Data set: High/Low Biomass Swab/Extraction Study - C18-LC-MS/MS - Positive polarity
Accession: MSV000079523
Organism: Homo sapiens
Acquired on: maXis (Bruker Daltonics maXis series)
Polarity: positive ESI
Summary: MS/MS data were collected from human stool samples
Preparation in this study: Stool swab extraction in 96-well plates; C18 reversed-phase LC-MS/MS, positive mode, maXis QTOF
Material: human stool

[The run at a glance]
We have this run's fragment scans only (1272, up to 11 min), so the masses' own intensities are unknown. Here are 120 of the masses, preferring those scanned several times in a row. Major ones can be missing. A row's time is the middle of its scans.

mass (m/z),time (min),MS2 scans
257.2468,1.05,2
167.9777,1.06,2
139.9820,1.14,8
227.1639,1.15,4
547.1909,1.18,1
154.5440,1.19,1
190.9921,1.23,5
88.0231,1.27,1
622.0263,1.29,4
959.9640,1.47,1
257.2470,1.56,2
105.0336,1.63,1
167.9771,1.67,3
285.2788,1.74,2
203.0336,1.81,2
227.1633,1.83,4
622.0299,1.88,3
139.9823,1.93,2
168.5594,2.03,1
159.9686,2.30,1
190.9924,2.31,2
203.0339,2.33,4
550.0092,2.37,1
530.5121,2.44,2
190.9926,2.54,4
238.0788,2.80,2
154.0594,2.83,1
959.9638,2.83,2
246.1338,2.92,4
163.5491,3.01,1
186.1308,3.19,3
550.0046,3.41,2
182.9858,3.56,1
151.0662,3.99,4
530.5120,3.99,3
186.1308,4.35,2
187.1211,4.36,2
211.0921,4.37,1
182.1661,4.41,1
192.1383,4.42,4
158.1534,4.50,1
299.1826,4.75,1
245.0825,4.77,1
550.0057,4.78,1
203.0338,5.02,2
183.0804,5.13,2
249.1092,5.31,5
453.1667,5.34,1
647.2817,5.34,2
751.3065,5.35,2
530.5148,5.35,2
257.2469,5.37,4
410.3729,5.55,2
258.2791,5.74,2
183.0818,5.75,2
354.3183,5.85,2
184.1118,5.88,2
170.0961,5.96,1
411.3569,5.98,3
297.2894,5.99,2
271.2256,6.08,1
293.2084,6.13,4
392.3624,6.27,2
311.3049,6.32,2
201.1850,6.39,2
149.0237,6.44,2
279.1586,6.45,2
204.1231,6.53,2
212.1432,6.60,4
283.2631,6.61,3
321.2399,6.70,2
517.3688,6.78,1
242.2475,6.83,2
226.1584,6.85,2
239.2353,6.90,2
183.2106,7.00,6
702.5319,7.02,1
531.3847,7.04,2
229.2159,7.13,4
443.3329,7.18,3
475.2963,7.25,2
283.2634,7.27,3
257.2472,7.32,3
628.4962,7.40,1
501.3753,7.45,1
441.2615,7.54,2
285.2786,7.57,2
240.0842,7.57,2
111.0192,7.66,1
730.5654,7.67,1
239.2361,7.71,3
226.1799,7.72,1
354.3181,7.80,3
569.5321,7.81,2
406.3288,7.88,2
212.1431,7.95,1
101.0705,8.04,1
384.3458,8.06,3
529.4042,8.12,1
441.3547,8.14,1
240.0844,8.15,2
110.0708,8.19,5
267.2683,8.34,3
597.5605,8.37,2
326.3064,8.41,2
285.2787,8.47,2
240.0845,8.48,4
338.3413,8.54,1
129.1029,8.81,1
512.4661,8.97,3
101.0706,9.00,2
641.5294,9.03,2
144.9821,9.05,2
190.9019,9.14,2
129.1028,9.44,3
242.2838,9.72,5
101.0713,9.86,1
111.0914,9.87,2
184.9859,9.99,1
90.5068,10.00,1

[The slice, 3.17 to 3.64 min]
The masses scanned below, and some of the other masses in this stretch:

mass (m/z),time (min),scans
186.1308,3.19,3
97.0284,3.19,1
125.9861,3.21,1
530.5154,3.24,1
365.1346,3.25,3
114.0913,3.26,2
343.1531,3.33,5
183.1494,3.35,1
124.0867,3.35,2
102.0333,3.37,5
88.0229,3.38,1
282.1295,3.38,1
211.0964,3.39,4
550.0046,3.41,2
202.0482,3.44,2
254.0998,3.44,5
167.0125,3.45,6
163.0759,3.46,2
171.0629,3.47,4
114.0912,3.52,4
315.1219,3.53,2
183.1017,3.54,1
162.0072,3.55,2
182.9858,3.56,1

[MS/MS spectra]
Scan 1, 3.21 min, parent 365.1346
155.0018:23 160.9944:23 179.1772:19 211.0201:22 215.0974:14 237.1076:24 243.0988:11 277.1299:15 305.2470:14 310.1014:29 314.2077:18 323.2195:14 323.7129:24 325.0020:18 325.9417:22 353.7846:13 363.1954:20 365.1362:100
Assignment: Tentative composition C20H22NaO5+. Another ion of the same compound would help confirm this. Much of the strong signal is not assigned to this ion.

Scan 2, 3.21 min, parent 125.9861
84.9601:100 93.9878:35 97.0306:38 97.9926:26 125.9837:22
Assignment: Reads as inorganic or metal-containing ion. A better scan would help confirm this.

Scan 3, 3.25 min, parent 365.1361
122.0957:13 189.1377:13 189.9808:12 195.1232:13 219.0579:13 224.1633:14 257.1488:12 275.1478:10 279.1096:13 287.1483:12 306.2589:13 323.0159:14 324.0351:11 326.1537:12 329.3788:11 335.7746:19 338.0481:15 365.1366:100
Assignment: Tentative composition C20H22NaO5+. Another ion of the same compound would help confirm this. Much of the strong signal is not assigned to this ion.

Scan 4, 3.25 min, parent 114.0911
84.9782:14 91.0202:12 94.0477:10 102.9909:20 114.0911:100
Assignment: Tentative composition C6H12NO+. A better scan would help confirm this.

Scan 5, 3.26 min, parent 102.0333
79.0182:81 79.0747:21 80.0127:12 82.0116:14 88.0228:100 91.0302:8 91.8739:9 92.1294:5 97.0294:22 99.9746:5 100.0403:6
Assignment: Formula: undetermined. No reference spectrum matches.

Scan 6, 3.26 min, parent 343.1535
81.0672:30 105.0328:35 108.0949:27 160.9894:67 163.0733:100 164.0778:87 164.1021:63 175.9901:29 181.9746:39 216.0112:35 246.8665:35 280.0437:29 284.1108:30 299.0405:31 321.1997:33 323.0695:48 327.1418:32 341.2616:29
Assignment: Ion formula C20H23O5+; adduct and structure open. A better scan would help confirm this. Much of the strong signal is not assigned to this ion.

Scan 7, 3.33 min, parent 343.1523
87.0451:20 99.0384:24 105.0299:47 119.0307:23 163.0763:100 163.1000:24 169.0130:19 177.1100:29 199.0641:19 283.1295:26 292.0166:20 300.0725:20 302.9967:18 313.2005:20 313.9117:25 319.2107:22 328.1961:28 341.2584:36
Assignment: Ion formula C20H23O5+; adduct and structure open. A better scan would help confirm this. Much of the strong signal is not assigned to this ion.

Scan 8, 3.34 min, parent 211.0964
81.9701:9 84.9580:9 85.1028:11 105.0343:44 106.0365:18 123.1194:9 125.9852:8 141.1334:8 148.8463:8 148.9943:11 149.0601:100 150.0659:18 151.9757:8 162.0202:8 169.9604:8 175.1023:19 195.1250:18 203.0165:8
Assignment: Likely formula C11H14O4 ([M+H]+, ion C11H15O4+).
Annotated peaks:
105.0343 C7H5O+
149.0601 C9H9O2+ (C2H6O2 lost)
Chance of each structure for C11H14O4 [M+H]+:
2-(2-Hydroxyethoxy)ethyl benzoate, O=C(OCCOCCO)c1ccccc1 (0.37)
none of these (0.63)

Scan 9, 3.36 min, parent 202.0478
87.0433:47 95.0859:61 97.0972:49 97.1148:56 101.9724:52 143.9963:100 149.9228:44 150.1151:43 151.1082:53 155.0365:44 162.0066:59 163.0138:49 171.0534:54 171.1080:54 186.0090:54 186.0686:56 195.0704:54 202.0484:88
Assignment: Low-mass fragments fit 87.0433 C4H7O2+. Formula: undetermined. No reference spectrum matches.

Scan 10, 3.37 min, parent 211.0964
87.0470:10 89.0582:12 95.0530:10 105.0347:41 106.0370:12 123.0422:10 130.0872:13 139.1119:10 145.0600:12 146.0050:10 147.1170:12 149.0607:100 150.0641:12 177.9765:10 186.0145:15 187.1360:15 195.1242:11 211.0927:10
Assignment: Likely formula C11H14O4 ([M+H]+, ion C11H15O4+).
Annotated peaks:
105.0347 C7H5O+
139.1119 C9H15O+ (C2O3 lost)
149.0607 C9H9O2+ (C2H6O2 lost)
Chance of each structure for C11H14O4 [M+H]+:
2-(2-Hydroxyethoxy)ethyl benzoate, O=C(OCCOCCO)c1ccccc1 (0.11)
none of these (0.89)

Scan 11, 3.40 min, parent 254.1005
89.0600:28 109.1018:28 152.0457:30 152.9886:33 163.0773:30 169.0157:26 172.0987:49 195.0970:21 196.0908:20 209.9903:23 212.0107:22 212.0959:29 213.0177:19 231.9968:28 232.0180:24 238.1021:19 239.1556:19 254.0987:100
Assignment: Tentative composition C10H17NNaO5+. A better scan would help confirm this. Much of the strong signal is not assigned to this ion.

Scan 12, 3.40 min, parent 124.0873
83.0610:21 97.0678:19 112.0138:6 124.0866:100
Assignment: Ion formula C6H10N3+; adduct and structure open.

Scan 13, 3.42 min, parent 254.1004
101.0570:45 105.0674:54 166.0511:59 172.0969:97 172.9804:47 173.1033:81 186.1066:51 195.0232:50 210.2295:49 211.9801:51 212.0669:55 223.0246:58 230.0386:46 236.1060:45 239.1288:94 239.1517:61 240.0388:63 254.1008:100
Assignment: Ion formula C10H17NNaO5+; adduct and structure open. A better scan would help confirm this. Much of the strong signal is not assigned to this ion.

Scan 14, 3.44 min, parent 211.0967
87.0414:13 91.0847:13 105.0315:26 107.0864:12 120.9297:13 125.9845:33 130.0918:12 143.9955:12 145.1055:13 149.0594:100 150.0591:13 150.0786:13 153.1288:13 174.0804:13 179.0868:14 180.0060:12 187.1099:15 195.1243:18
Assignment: Tentative composition C11H15O4+. Much of the strong signal is not assigned to this ion.

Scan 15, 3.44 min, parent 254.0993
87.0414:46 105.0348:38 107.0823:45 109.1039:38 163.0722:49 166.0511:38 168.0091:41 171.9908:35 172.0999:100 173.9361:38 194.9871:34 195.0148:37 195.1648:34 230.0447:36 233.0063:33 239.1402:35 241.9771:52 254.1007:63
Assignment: Ion formula C10H17NNaO5+; adduct and structure open. A better scan would help confirm this. Much of the strong signal is not assigned to this ion.

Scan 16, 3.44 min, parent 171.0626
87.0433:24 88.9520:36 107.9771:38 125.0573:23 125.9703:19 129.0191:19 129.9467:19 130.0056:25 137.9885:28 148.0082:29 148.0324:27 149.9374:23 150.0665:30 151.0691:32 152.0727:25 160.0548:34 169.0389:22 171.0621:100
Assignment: Neutral losses: CH2O2 to 125.0573. Low-mass fragments fit 87.0433 C4H7O2+. Formula: undetermined. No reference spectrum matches.

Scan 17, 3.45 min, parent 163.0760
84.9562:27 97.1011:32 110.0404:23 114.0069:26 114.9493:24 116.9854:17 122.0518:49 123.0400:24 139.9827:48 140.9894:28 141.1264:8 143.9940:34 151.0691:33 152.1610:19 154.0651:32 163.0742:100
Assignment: Tentative composition C10H11O2+. A better scan would help confirm this. Much of the strong signal is not assigned to this ion.

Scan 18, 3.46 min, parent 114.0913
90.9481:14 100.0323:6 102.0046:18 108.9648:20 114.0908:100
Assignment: Tentative composition C6H12NO+.

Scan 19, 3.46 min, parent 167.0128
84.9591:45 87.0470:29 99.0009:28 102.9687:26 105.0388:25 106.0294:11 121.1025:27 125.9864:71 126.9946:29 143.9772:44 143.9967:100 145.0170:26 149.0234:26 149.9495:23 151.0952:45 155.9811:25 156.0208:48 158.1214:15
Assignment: Neutral losses: HPO3 to 87.0470. Formula: undetermined. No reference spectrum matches.

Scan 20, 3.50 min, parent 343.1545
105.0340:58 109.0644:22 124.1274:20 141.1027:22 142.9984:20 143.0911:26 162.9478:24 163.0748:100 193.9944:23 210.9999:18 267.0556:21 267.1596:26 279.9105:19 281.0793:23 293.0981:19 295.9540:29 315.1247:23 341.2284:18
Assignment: Likely formula C20H22O5 ([M+H]+, ion C20H23O5+).

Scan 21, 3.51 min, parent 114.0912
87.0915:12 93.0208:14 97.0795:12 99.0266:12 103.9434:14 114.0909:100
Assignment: Tentative composition C6H12NO+. A better scan would help confirm this.

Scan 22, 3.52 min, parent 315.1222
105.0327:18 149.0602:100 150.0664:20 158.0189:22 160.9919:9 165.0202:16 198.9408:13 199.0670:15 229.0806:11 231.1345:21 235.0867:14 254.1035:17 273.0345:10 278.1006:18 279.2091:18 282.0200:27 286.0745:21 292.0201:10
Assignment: Tentative composition C18H19O5+. A better scan would help confirm this. Much of the strong signal is not assigned to this ion.

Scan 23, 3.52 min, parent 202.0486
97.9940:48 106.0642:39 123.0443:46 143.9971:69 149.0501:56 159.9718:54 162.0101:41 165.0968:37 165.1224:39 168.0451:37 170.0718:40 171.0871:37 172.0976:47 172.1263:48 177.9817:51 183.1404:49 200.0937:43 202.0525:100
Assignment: Formula: undetermined. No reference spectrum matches.

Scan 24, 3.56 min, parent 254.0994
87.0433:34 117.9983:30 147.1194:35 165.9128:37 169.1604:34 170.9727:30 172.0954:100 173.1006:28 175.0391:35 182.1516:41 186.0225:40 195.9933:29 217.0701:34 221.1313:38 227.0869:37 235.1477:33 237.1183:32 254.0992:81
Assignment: Tentative composition C10H17NNaO5+. A better scan would help confirm this. Much of the strong signal is not assigned to this ion.

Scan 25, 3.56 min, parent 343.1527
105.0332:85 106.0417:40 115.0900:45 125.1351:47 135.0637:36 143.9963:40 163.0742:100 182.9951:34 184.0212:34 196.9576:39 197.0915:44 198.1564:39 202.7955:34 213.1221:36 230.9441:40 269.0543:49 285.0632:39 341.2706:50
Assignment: Tentative composition C20H23O5+. A better scan would help confirm this. Much of the strong signal is not assigned to this ion.

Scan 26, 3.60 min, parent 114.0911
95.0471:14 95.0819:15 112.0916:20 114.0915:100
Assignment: Tentative composition C6H12NO+.

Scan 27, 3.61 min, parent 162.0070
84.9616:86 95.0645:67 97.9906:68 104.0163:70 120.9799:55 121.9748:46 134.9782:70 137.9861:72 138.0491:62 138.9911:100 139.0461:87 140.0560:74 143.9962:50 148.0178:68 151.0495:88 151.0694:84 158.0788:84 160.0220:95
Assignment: Neutral losses: H2O to 143.9962, CH2O2 + H2O to 97.9906. Formula: undetermined. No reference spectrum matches.

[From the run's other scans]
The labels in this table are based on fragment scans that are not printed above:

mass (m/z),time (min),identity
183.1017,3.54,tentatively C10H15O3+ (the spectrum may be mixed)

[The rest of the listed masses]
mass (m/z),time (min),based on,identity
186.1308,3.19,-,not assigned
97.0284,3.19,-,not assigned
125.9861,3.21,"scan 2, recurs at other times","probably an inorganic or metal-containing ion (perhaps background, or a peak's tail)"
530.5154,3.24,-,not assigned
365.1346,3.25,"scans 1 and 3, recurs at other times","tentatively C20H22NaO5+ (the spectrum may be mixed) (perhaps background, or a peak's tail)"
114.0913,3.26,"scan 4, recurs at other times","tentatively C6H12NO+ (perhaps background, or a peak's tail)"
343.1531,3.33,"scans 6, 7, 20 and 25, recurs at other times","probably C20H22O5 [M+H]+ (perhaps background, or a peak's tail)"
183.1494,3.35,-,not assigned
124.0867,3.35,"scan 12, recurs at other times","probably C6H10N3+ (perhaps background, or a peak's tail)"
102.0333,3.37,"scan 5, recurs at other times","not assigned (perhaps background, or a peak's tail)"
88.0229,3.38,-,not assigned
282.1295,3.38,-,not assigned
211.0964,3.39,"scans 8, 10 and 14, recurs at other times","probably C11H14O4 [M+H]+ (perhaps background, or a peak's tail)"
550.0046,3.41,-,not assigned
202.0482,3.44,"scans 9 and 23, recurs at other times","not assigned (perhaps background, or a peak's tail)"
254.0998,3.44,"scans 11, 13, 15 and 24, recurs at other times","tentatively C10H17NNaO5+ (the spectrum may be mixed) (perhaps background, or a peak's tail)"
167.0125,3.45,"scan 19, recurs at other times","not assigned (perhaps background, or a peak's tail)"
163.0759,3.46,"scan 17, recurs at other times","tentatively C10H11O2+ (the spectrum may be mixed) (perhaps background, or a peak's tail)"
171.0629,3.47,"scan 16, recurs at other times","not assigned (perhaps background, or a peak's tail)"
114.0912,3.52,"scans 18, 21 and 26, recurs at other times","tentatively C6H12NO+ (perhaps background, or a peak's tail)"
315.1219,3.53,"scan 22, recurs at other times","tentatively C18H19O5+ (the spectrum may be mixed) (perhaps background, or a peak's tail)"
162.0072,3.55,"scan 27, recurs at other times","not assigned (perhaps background, or a peak's tail)"
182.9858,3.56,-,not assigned